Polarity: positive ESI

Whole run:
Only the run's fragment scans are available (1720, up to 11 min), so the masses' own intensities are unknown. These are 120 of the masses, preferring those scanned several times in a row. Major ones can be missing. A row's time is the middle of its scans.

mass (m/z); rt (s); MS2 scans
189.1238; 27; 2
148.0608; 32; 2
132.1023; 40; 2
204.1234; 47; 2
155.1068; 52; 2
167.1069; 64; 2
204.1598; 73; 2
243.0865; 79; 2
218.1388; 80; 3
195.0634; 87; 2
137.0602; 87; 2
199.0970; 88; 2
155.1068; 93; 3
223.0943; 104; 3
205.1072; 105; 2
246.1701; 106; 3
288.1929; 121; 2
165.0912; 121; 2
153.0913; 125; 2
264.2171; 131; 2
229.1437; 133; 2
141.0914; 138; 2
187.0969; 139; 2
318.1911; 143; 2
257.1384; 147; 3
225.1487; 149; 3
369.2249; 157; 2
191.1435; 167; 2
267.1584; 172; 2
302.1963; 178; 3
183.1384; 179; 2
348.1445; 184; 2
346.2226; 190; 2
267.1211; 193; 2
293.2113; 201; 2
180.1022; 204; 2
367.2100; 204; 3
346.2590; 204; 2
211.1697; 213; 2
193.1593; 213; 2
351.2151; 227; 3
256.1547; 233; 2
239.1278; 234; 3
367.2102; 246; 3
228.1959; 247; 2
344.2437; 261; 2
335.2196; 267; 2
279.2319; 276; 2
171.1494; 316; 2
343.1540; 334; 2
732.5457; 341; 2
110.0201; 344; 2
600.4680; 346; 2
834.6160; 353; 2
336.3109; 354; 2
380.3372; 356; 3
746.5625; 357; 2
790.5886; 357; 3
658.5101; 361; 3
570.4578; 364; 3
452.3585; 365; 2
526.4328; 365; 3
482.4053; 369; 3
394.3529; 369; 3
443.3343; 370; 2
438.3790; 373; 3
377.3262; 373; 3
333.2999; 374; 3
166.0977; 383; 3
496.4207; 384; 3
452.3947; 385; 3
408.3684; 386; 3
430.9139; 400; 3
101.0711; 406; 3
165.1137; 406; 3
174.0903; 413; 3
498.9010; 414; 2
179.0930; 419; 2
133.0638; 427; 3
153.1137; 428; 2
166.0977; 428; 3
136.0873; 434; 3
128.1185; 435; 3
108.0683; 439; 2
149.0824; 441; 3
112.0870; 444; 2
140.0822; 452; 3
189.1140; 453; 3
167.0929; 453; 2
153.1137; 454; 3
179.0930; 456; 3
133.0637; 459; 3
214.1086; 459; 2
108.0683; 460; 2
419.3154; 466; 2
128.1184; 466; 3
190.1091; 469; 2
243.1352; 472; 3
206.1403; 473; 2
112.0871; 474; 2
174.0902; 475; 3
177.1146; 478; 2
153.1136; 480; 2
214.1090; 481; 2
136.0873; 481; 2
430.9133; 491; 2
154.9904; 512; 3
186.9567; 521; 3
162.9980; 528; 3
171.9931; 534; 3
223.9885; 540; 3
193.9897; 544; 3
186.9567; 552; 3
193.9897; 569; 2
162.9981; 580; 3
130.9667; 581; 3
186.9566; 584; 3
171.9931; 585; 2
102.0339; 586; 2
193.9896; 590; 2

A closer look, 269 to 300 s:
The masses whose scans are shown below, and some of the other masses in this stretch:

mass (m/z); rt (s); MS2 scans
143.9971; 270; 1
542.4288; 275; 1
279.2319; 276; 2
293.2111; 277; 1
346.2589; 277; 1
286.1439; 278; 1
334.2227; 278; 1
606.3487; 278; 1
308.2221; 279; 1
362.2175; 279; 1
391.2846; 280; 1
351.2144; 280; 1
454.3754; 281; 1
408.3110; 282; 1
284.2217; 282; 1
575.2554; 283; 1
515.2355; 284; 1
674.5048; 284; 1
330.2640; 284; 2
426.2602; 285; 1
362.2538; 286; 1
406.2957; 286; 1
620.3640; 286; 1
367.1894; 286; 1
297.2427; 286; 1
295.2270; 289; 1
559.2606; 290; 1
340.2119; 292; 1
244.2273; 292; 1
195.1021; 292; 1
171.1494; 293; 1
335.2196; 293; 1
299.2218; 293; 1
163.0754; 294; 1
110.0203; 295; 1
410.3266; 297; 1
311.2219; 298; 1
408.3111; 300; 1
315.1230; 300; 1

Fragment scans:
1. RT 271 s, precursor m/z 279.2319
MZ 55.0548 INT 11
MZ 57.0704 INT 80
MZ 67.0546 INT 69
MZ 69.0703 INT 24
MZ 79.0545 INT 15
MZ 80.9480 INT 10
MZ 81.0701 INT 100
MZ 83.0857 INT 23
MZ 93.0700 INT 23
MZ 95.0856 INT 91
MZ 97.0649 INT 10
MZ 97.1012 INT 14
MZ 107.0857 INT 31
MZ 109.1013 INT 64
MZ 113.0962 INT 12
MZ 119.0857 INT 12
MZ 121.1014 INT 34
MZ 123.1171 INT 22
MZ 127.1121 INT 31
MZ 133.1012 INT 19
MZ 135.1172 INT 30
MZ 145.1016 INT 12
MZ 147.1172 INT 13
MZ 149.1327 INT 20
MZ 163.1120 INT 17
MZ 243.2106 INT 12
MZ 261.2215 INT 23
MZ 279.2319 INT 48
The ion is C18H31O2+. Confidence 1.00.
Assigned peaks:
- 279.2319 = C18H31O2+ precursor
- 261.2215 = C18H29O+ (loss of H2O)
- 243.2106 = C18H27+ (loss of 2 H2O)
- 163.1120 = C11H15O+
- 149.1327 = C11H17+
- 147.1172 = C11H15+
- 145.1016 = C11H13+
- 135.1172 = C10H15+
- 133.1012 = C10H13+
- 127.1121 = C8H15O+
- 123.1171 = C9H15+
- 121.1014 = C9H13+
- 119.0857 = C9H11+
- 113.0962 = C7H13O+
- 109.1013 = C8H13+
- 107.0857 = C8H11+
- 97.1012 = C7H13+
- 97.0649 = C6H9O+
- 95.0856 = C7H11+
- 93.0700 = C7H9+
- 83.0857 = C6H11+
- 81.0701 = C6H9+
- 79.0545 = C6H7+
- 69.0703 = C5H9+
- 67.0546 = C5H7+
- 57.0704 = C4H9+
- 55.0548 = C4H7+

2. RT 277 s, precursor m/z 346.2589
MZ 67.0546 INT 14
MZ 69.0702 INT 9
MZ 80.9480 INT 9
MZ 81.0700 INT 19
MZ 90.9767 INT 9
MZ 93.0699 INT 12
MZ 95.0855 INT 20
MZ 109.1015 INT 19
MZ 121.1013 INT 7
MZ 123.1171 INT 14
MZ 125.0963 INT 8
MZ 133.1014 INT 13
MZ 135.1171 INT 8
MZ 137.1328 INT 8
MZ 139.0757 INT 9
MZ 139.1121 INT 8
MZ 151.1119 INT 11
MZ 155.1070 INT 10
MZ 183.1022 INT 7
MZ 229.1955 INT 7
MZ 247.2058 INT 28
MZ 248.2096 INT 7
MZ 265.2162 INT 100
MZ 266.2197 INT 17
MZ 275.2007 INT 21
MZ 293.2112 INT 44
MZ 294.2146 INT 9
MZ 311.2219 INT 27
C18H36NO5+; most likely C18H32O5 as [M+NH4]+. No structure assigned. Confidence 0.95.
Assigned peaks:
- 311.2219 = C18H31O4+ (loss of H2O + NH3)
- 293.2112 = C18H29O3+ (loss of 2 H2O + NH3)
- 275.2007 = C18H27O2+
- 265.2162 = C17H29O2+
- 247.2058 = C17H27O+
- 229.1955 = C17H25+
- 183.1022 = C10H15O3+
- 155.1070 = C9H15O2+
- 151.1119 = C10H15O+
- 139.1121 = C9H15O+
- 139.0757 = C8H11O2+
- 137.1328 = C10H17+
- 135.1171 = C10H15+
- 133.1014 = C10H13+
- 125.0963 = C8H13O+
- 123.1171 = C9H15+
- 121.1013 = C9H13+
- 109.1015 = C8H13+
- 95.0855 = C7H11+
- 93.0699 = C7H9+
- 81.0700 = C6H9+
- 69.0702 = C5H9+
- 67.0546 = C5H7+

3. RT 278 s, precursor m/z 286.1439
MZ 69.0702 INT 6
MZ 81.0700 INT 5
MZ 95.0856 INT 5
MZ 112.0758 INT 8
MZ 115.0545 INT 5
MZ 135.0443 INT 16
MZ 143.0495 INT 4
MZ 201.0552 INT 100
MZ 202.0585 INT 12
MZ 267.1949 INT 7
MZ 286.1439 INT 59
[M+H]+ of C17H19NO3. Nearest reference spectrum Piperine, O=C(C=CC=Cc1ccc2c(c1)OCO2)N1CCCCC1; the fit is partial, so an isomer is as likely. Belongs to Alkaloids and derivatives.
Assigned peaks:
- 286.1439 = C17H20NO3+ precursor
- 201.0552 = C12H9O3+ (loss of C5H11N)
- 143.0495 = C10H7O+
- 135.0443 = C8H7O2+
- 115.0545 = C9H7+
- 112.0758 = C6H10NO+

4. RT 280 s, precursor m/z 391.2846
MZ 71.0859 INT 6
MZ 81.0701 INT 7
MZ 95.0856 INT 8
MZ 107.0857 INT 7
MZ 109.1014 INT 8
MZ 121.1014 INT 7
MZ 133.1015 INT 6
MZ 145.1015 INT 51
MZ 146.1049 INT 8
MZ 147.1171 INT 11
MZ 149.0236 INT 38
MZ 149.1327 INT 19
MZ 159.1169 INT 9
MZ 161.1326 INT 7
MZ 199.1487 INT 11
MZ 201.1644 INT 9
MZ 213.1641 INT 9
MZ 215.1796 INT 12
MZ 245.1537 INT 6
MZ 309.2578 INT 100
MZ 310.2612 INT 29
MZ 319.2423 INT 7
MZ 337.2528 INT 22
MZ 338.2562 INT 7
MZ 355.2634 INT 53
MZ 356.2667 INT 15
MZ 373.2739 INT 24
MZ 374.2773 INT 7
Putatively 12-Ketolithocholic acid (C24H38O4, [M+H]+): C1C(O)CCC2(C)C1CCC1C2CC(=O)C2(C)C(C(C)CCC(=O)O)CCC12. (Lipids and lipid-like molecules / Steroids and steroid derivatives).
Assigned peaks:
- 373.2739 = C24H37O3+ (loss of H2O)
- 355.2634 = C24H35O2+ (loss of 2 H2O)
- 337.2528 = C24H33O+ (loss of 3 H2O)
- 319.2423 = C24H31+
- 309.2578 = C23H33+
- 245.1537 = C16H21O2+
- 215.1796 = C16H23+
- 213.1641 = C16H21+
- 201.1644 = C15H21+
- 199.1487 = C15H19+
- 161.1326 = C12H17+
- 159.1169 = C12H15+
- 149.1327 = C11H17+
- 147.1171 = C11H15+
- 145.1015 = C11H13+
- 133.1015 = C10H13+
- 121.1014 = C9H13+
- 109.1014 = C8H13+
- 107.0857 = C8H11+
- 95.0856 = C7H11+
- 81.0701 = C6H9+

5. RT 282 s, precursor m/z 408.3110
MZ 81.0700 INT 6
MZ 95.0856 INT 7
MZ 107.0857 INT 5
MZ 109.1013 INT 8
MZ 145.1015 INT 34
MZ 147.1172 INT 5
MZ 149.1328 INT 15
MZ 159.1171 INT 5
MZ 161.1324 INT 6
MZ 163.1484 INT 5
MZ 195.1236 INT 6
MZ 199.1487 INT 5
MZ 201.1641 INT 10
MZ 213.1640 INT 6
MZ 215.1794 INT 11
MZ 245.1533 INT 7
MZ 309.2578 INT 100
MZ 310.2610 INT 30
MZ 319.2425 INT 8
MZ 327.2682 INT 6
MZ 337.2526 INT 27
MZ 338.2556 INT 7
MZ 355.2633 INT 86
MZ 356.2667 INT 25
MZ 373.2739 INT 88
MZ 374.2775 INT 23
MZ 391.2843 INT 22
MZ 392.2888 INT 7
C24H38O4, [M+NH4]+: 12-Ketolithocholic acid or an isomer (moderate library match). CC(CCC(=O)O)C1CCC2C3CCC4CC(O)CCC4(C)C3CC(=O)C12C. Compound class: Lipids and lipid-like molecules > Steroids and steroid derivatives.
Assigned peaks:
- 391.2843 = C24H39O4+ (loss of NH3)
- 373.2739 = C24H37O3+ (loss of H2O + NH3)
- 355.2633 = C24H35O2+ (loss of 2 H2O + NH3)
- 337.2526 = C24H33O+
- 309.2578 = C23H33+
- 215.1794 = C16H23+
- 213.1640 = C16H21+
- 201.1641 = C15H21+
- 199.1487 = C15H19+
- 163.1484 = C12H19+
- 161.1324 = C12H17+
- 159.1171 = C12H15+
- 149.1328 = C11H17+
- 147.1172 = C11H15+
- 145.1015 = C11H13+
- 109.1013 = C8H13+
- 107.0857 = C8H11+
- 95.0856 = C7H11+
- 81.0700 = C6H9+

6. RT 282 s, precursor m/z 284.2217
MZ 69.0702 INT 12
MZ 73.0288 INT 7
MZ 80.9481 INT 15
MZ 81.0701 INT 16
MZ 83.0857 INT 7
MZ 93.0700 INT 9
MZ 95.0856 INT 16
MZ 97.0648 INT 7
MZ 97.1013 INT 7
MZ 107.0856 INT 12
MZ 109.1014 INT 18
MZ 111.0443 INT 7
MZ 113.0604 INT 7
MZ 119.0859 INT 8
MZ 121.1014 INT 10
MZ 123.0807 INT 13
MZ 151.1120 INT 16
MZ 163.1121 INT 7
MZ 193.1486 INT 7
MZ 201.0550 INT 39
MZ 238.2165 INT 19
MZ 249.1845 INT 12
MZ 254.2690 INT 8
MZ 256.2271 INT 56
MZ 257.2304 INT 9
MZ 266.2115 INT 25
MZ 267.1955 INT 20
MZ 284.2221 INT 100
The ion is C16H30NO3+. Confidence 0.98.
Assigned peaks:
- 284.2221 = C16H30NO3+ precursor
- 267.1955 = C16H27O3+ (loss of NH3)
- 266.2115 = C16H28NO2+ (loss of H2O)
- 256.2271 = C15H30NO2+ (loss of CO)
- 249.1845 = C16H25O2+ (loss of H2O + NH3)
- 238.2165 = C15H28NO+ (loss of CH2O2)
- 151.1120 = C10H15O+
- 123.0807 = C8H11O+
- 121.1014 = C9H13+
- 119.0859 = C9H11+
- 113.0604 = C6H9O2+
- 111.0443 = C6H7O2+
- 109.1014 = C8H13+
- 107.0856 = C8H11+
- 97.1013 = C7H13+
- 97.0648 = C6H9O+
- 95.0856 = C7H11+
- 93.0700 = C7H9+
- 83.0857 = C6H11+
- 81.0701 = C6H9+
- 73.0288 = C3H5O2+
- 69.0702 = C5H9+

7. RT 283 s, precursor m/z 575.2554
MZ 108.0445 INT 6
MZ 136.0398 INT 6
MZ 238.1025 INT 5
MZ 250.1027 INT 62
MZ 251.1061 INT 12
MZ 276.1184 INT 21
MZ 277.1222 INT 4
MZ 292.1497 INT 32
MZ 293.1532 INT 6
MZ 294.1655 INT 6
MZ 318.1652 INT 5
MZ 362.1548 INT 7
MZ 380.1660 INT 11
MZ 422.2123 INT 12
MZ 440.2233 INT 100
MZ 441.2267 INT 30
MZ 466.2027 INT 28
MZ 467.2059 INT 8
Level 3: C33H35FN2O6 | [M+H]+ | para-Hydroxyatorvastatin or isomer | CC(C)c1c(C(=O)Nc2ccc(O)cc2)c(-c2ccccc2)c(-c2ccc(F)cc2)n1CCC(O)CC(O)CC(=O)O The isomer ortho-Hydroxyatorvastatin (CC(C)c1c(C(=O)Nc2ccccc2O)c(-c2ccccc2)c(-c2ccc(F)cc2)n1CCC(O)CC(O)CC(=O)O) fits about as well.
Assigned peaks:
- 318.1652 = C22H21FN+
- 294.1655 = C20H21FN+
- 292.1497 = C20H19FN+
- 276.1184 = C19H15FN+
- 250.1027 = C17H13FN+
- 238.1025 = C16H13FN+
- 108.0445 = C6H6NO+

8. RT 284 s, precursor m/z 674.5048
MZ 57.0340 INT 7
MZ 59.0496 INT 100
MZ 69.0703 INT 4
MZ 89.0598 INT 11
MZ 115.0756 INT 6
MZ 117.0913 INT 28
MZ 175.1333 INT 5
[M+NH4]+ of C33H68O12: PPG (11), CC(O)COC(C)COC(C)COC(C)COC(C)COC(C)COC(C)COC(C)COC(C)COC(C)COC(C)CO. Confidence 0.91.
Ranked candidates for C33H68O12 [M+NH4]+:
- 0.91 PPG (11), CC(O)COC(C)COC(C)COC(C)COC(C)COC(C)COC(C)COC(C)COC(C)COC(C)COC(C)CO
- 0.09 none of these
Assigned peaks:
- 175.1333 = C9H19O3+
- 117.0913 = C6H13O2+
- 115.0756 = C6H11O2+
- 89.0598 = C4H9O2+ (*COC(C)CO)
- 69.0703 = C5H9+
- 59.0496 = C3H7O+
- 57.0340 = C3H5O+

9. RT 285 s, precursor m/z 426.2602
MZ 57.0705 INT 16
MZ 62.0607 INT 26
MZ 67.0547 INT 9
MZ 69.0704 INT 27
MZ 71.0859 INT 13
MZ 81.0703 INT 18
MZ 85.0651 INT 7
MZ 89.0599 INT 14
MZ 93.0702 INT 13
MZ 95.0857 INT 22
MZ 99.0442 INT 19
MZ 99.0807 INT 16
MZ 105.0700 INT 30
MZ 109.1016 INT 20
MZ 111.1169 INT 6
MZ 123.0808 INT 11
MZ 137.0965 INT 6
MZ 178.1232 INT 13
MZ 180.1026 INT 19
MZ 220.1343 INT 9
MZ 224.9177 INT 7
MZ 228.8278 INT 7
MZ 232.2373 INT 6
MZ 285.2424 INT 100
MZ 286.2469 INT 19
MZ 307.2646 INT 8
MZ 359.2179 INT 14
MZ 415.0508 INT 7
lysophosphatidylethanolamine; LPE 14:0; C19H40NO7P; [M+H]+.
Assigned peaks:
- 285.2424 = C17H33O3+
- 220.1343 = C13H18NO2+
- 180.1026 = C10H14NO2+
- 178.1232 = C11H16NO+
- 137.0965 = C9H13O+
- 123.0808 = C8H11O+
- 111.1169 = C8H15+
- 109.1016 = C8H13+
- 105.0700 = C8H9+
- 99.0807 = C6H11O+
- 99.0442 = C5H7O2+
- 95.0857 = C7H11+
- 93.0702 = C7H9+
- 89.0599 = C4H9O2+
- 85.0651 = C5H9O+
- 81.0703 = C6H9+
- 71.0859 = C5H11+
- 69.0704 = C5H9+
- 67.0547 = C5H7+
- 62.0607 = C2H8NO+
- 57.0705 = C4H9+

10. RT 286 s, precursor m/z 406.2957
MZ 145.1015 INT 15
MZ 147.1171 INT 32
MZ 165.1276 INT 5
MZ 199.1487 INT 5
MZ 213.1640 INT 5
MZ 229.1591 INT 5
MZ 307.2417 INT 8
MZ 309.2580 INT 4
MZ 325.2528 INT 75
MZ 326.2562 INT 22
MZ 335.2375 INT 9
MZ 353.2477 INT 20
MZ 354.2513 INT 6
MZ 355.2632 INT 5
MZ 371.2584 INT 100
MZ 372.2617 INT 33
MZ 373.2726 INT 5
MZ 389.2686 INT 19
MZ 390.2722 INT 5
C24H40NO4+; most likely C24H36O4 as [M+NH4]+. No structure assigned. Confidence 0.98. Likely class: Steroids and steroid derivatives.
Ranked candidates for C24H36O4 [M+NH4]+:
- 0.45 3,12-Diketocholanic acid, CC(CCC(=O)O)C1CCC2C3CCC4CC(=O)CCC4(C)C3CC(=O)C12C
- 0.07 3,7-Diketocholanic acid, CC(CCC(=O)O)C1CCC2C3C(=O)CC4CC(=O)CCC4(C)C3CCC12C
- 0.48 none of these
Assigned peaks:
- 389.2686 = C24H37O4+ (loss of NH3)
- 371.2584 = C24H35O3+ (loss of H2O + NH3)
- 353.2477 = C24H33O2+ (loss of 2 H2O + NH3)
- 335.2375 = C24H31O+
- 325.2528 = C23H33O+
- 309.2580 = C23H33+
- 307.2417 = C23H31+
- 229.1591 = C16H21O+
- 213.1640 = C16H21+
- 199.1487 = C15H19+
- 165.1276 = C11H17O+
- 147.1171 = C11H15+
- 145.1015 = C11H13+

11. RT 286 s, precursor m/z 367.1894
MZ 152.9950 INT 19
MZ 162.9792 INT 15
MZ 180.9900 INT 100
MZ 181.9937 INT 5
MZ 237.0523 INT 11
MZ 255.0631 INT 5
C16H32O7P+; most likely C16H31O7P as [M+H]+. No structure assigned. Confidence 0.94.
Ranked candidates for C16H31O7P [M+H]+:
- 0.07 CCCCOC(=O)CC(C(=O)O)P(=O)(OCCCC)OCCCC (in silico)
- 0.05 CCCCOC(=O)CC(C(=O)OCCCC)P(=O)(OCC)OCC (in silico)
- 0.88 none of these
Assigned peaks:
- 255.0631 = C8H16O7P+
- 237.0523 = C8H14O6P+
- 180.9900 = C4H6O6P+
- 162.9792 = C4H4O5P+
- 152.9950 = C3H6O5P+

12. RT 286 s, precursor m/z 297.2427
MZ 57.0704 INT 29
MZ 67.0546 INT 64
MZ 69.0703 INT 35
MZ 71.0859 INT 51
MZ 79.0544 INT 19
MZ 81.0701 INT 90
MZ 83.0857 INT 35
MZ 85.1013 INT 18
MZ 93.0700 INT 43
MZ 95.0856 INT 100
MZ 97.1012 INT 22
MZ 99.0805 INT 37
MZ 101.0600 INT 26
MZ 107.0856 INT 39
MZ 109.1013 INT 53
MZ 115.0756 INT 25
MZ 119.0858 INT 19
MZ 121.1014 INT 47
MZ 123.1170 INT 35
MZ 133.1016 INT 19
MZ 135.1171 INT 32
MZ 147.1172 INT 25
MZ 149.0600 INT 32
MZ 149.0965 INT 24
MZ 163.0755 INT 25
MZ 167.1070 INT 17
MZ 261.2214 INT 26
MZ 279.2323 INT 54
The ion is C18H33O3+. Confidence 1.00.
Assigned peaks:
- 279.2323 = C18H31O2+ (loss of H2O)
- 261.2214 = C18H29O+ (loss of 2 H2O)
- 167.1070 = C10H15O2+
- 149.0965 = C10H13O+
- 147.1172 = C11H15+
- 135.1171 = C10H15+
- 133.1016 = C10H13+
- 123.1170 = C9H15+
- 121.1014 = C9H13+
- 119.0858 = C9H11+
- 115.0756 = C6H11O2+
- 109.1013 = C8H13+
- 107.0856 = C8H11+
- 101.0600 = C5H9O2+
- 99.0805 = C6H11O+
- 97.1012 = C7H13+
- 95.0856 = C7H11+
- 93.0700 = C7H9+
- 85.1013 = C6H13+
- 83.0857 = C6H11+
- 81.0701 = C6H9+
- 79.0544 = C6H7+
- 71.0859 = C5H11+
- 69.0703 = C5H9+
- 67.0546 = C5H7+
- 57.0704 = C4H9+

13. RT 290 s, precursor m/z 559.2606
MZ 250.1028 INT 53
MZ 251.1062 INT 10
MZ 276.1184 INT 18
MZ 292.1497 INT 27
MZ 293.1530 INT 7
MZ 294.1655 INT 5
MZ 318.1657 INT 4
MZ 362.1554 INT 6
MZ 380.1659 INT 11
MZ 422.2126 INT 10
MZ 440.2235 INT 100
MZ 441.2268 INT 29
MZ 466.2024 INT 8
C33H36FN2O5+; most likely C33H35FN2O5 as [M+H]+. No structure assigned. Confidence 1.00.
Assigned peaks:
- 318.1657 = C22H21FN+
- 294.1655 = C20H21FN+
- 292.1497 = C20H19FN+
- 276.1184 = C19H15FN+
- 250.1028 = C17H13FN+

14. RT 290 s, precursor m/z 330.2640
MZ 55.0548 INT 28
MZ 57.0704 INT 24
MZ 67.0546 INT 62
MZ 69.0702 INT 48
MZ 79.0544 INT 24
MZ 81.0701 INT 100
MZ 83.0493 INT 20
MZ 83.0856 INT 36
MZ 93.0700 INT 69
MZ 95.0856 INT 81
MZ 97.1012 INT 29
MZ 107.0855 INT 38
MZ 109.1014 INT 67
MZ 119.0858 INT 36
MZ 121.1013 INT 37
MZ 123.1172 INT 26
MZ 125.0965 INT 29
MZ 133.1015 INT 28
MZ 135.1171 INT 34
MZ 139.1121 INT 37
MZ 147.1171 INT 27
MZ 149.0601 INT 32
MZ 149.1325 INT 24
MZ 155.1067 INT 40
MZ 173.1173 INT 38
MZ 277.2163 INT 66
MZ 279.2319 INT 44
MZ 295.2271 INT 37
C18H36NO4+; most likely C18H32O4 as [M+NH4]+. No structure assigned. Confidence 0.97.
Assigned peaks:
- 295.2271 = C18H31O3+ (loss of H2O + NH3)
- 277.2163 = C18H29O2+ (loss of 2 H2O + NH3)
- 173.1173 = C9H17O3+
- 155.1067 = C9H15O2+
- 149.1325 = C11H17+
- 149.0601 = C9H9O2+
- 147.1171 = C11H15+
- 139.1121 = C9H15O+
- 135.1171 = C10H15+
- 133.1015 = C10H13+
- 125.0965 = C8H13O+
- 123.1172 = C9H15+
- 121.1013 = C9H13+
- 119.0858 = C9H11+
- 109.1014 = C8H13+
- 107.0855 = C8H11+
- 97.1012 = C7H13+
- 95.0856 = C7H11+
- 93.0700 = C7H9+
- 83.0856 = C6H11+
- 83.0493 = C5H7O+
- 81.0701 = C6H9+
- 79.0544 = C6H7+
- 69.0702 = C5H9+
- 67.0546 = C5H7+
- 57.0704 = C4H9+
- 55.0548 = C4H7+

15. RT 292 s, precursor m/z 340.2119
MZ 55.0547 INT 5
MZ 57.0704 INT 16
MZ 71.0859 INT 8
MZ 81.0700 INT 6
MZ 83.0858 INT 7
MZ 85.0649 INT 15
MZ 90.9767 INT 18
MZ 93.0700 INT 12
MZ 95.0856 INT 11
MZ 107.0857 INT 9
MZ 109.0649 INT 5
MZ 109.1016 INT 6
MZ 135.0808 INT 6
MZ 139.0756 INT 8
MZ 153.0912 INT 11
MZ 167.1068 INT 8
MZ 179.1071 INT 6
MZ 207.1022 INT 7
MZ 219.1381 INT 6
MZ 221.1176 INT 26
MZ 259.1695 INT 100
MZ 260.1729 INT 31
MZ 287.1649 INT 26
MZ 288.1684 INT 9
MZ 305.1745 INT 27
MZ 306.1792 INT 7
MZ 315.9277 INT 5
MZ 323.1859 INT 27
C18H30NO5+; most likely C18H26O5 as [M+NH4]+. No structure assigned. Confidence 0.91.
Assigned peaks:
- 323.1859 = C18H27O5+ (loss of NH3)
- 305.1745 = C18H25O4+ (loss of H2O + NH3)
- 287.1649 = C18H23O3+ (loss of 2 H2O + NH3)
- 259.1695 = C17H23O2+
- 221.1176 = C13H17O3+
- 219.1381 = C14H19O2+
- 207.1022 = C12H15O3+
- 179.1071 = C11H15O2+
- 167.1068 = C10H15O2+
- 153.0912 = C9H13O2+
- 139.0756 = C8H11O2+
- 135.0808 = C9H11O+
- 109.1016 = C8H13+
- 109.0649 = C7H9O+
- 107.0857 = C8H11+
- 95.0856 = C7H11+
- 93.0700 = C7H9+
- 85.0649 = C5H9O+
- 83.0858 = C6H11+
- 81.0700 = C6H9+
- 71.0859 = C5H11+
- 57.0704 = C4H9+
- 55.0547 = C4H7+

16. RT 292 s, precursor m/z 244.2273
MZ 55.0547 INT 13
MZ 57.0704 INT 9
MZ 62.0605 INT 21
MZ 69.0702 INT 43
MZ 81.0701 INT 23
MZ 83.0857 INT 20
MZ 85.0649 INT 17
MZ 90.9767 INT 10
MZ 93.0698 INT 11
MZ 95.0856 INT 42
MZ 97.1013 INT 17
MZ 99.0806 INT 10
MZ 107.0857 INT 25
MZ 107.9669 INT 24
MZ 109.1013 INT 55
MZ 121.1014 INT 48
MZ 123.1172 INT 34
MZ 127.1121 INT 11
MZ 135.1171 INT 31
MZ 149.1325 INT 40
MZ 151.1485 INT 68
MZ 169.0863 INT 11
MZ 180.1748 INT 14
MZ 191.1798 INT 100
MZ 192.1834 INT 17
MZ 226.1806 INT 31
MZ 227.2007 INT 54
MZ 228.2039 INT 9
The ion is C14H30NO2+. Confidence 1.00.
Assigned peaks:
- 227.2007 = C14H27O2+ (loss of NH3)
- 191.1798 = C14H23+ (loss of 2 H2O + NH3)
- 180.1748 = C12H22N+
- 151.1485 = C11H19+
- 149.1325 = C11H17+
- 127.1121 = C8H15O+
- 123.1172 = C9H15+
- 121.1014 = C9H13+
- 109.1013 = C8H13+
- 107.0857 = C8H11+
- 99.0806 = C6H11O+
- 97.1013 = C7H13+
- 95.0856 = C7H11+
- 93.0698 = C7H9+
- 85.0649 = C5H9O+
- 83.0857 = C6H11+
- 81.0701 = C6H9+
- 69.0702 = C5H9+
- 57.0704 = C4H9+
- 55.0547 = C4H7+

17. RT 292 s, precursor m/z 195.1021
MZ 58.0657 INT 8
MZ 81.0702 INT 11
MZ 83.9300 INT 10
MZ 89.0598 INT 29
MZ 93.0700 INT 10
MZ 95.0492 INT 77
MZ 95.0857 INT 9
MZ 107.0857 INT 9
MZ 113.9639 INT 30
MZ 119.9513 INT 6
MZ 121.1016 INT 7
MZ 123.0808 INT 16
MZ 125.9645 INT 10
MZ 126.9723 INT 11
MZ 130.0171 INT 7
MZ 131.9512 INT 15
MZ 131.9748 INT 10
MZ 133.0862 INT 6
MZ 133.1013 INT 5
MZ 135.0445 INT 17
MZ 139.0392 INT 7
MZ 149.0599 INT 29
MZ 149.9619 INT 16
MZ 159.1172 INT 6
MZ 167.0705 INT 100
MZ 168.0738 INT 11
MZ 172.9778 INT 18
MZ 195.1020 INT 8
C11H15O3+; most likely C11H14O3 as [M+H]+. No structure assigned. Confidence 0.96.
Ranked candidates for C11H14O3 [M+H]+:
- 0.46 Ethyl 4-ethoxybenzoate, CCOC(=O)c1ccc(OCC)cc1
- 0.54 none of these
Assigned peaks:
- 195.1020 = C11H15O3+ precursor
- 167.0705 = C9H11O3+ (loss of C2H4)
- 149.0599 = C9H9O2+ (loss of C2H6O)
- 139.0392 = C7H7O3+ (loss of C4H8)
- 135.0445 = C8H7O2+ (loss of C3H8O)
- 133.1013 = C10H13+ (loss of CH2O3)
- 123.0808 = C8H11O+ (loss of C3H4O2)
- 121.1016 = C9H13+ (loss of C2H2O3)
- 107.0857 = C8H11+ (loss of C3H4O3)
- 95.0857 = C7H11+
- 95.0492 = C6H7O+
- 93.0700 = C7H9+
- 81.0702 = C6H9+

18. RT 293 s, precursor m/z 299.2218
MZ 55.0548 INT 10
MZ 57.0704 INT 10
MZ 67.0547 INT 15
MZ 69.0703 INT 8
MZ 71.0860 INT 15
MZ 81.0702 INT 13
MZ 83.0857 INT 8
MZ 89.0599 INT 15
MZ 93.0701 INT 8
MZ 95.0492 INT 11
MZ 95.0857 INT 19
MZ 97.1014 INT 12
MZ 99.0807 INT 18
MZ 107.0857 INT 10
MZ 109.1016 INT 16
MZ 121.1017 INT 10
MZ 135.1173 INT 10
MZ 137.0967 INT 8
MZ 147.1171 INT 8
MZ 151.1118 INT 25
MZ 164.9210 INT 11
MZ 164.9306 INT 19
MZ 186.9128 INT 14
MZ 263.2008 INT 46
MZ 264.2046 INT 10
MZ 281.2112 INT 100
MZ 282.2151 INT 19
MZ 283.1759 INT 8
C17H31O4+; most likely C17H30O4 as [M+H]+. No structure assigned. Confidence 0.96.
Assigned peaks:
- 281.2112 = C17H29O3+ (loss of H2O)
- 263.2008 = C17H27O2+ (loss of 2 H2O)
- 151.1118 = C10H15O+
- 147.1171 = C11H15+
- 137.0967 = C9H13O+
- 135.1173 = C10H15+
- 121.1017 = C9H13+
- 109.1016 = C8H13+
- 107.0857 = C8H11+
- 99.0807 = C6H11O+
- 97.1014 = C7H13+
- 95.0857 = C7H11+
- 95.0492 = C6H7O+
- 93.0701 = C7H9+
- 83.0857 = C6H11+
- 81.0702 = C6H9+
- 71.0860 = C5H11+
- 69.0703 = C5H9+
- 67.0547 = C5H7+
- 57.0704 = C4H9+
- 55.0548 = C4H7+

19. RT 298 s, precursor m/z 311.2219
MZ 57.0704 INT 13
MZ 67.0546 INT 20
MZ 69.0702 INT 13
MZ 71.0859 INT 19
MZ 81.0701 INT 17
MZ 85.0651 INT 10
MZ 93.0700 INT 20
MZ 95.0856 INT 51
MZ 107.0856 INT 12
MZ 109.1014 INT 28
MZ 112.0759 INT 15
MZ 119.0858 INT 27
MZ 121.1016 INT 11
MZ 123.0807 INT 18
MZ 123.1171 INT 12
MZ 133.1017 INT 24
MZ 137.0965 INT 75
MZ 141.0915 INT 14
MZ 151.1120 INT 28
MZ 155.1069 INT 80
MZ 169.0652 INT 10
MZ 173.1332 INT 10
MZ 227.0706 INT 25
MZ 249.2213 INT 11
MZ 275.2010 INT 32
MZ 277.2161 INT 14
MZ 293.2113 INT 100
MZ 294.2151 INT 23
The ion is C18H31O4+. Confidence 1.00.
Assigned peaks:
- 293.2113 = C18H29O3+ (loss of H2O)
- 275.2010 = C18H27O2+ (loss of 2 H2O)
- 249.2213 = C17H29O+ (loss of CH2O3)
- 155.1069 = C9H15O2+
- 151.1120 = C10H15O+
- 141.0915 = C8H13O2+
- 137.0965 = C9H13O+
- 133.1017 = C10H13+
- 123.1171 = C9H15+
- 123.0807 = C8H11O+
- 121.1016 = C9H13+
- 119.0858 = C9H11+
- 109.1014 = C8H13+
- 107.0856 = C8H11+
- 95.0856 = C7H11+
- 93.0700 = C7H9+
- 85.0651 = C5H9O+
- 81.0701 = C6H9+
- 71.0859 = C5H11+
- 69.0702 = C5H9+
- 67.0546 = C5H7+
- 57.0704 = C4H9+

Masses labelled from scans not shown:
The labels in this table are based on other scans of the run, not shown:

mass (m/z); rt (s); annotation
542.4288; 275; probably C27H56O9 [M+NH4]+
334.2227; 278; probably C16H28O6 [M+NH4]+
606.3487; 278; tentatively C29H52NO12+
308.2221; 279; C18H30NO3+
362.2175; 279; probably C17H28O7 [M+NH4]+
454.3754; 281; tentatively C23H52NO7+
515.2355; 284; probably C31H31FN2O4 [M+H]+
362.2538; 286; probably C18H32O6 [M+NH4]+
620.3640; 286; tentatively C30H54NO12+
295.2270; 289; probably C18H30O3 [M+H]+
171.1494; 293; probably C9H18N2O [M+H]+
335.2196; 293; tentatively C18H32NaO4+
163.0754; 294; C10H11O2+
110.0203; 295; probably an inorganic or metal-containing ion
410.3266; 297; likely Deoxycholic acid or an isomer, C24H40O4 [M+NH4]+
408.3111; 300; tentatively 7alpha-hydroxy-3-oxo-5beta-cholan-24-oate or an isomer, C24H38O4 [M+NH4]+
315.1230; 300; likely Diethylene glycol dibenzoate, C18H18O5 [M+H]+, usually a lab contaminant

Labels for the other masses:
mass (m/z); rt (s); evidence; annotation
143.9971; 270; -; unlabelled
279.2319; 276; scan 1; C18H31O2+
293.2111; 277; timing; probably [M+H-2H2O]+ of the molecule that gives 346.2589 (C18H32O5)
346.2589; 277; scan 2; probably C18H32O5 [M+NH4]+
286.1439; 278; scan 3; tentatively Piperine or an isomer, C17H19NO3 [M+H]+
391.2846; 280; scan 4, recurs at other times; putatively 12-Ketolithocholic acid, C24H38O4 [M+H]+ (perhaps background, or a peak's tail)
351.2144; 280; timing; probably [M+Na]+ of the molecule that gives 346.2589 (C18H32O5)
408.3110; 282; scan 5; tentatively 12-Ketolithocholic acid or an isomer, C24H38O4 [M+NH4]+
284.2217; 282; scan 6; C16H30NO3+
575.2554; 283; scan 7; tentatively para-Hydroxyatorvastatin or an isomer, C33H35FN2O6 [M+H]+
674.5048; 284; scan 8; PPG (11), C33H68O12 [M+NH4]+, usually a lab contaminant
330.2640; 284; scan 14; probably C18H32O4 [M+NH4]+
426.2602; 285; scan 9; LPE 14:0, C19H40NO7P [M+H]+
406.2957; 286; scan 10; probably C24H36O4 [M+NH4]+
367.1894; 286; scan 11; probably C16H31O7P [M+H]+
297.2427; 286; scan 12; C18H33O3+
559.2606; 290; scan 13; probably C33H35FN2O5 [M+H]+
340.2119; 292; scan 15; probably C18H26O5 [M+NH4]+
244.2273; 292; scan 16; C14H30NO2+
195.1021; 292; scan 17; probably C11H14O3 [M+H]+
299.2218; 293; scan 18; probably C17H30O4 [M+H]+
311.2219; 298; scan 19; C18H31O4+

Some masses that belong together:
- At 277 s, 3 masses probably come from one molecule, C18H32O5: 346.2589 [M+NH4]+, 351.2144 [M+Na]+ and 293.2111 [M+H-2H2O]+.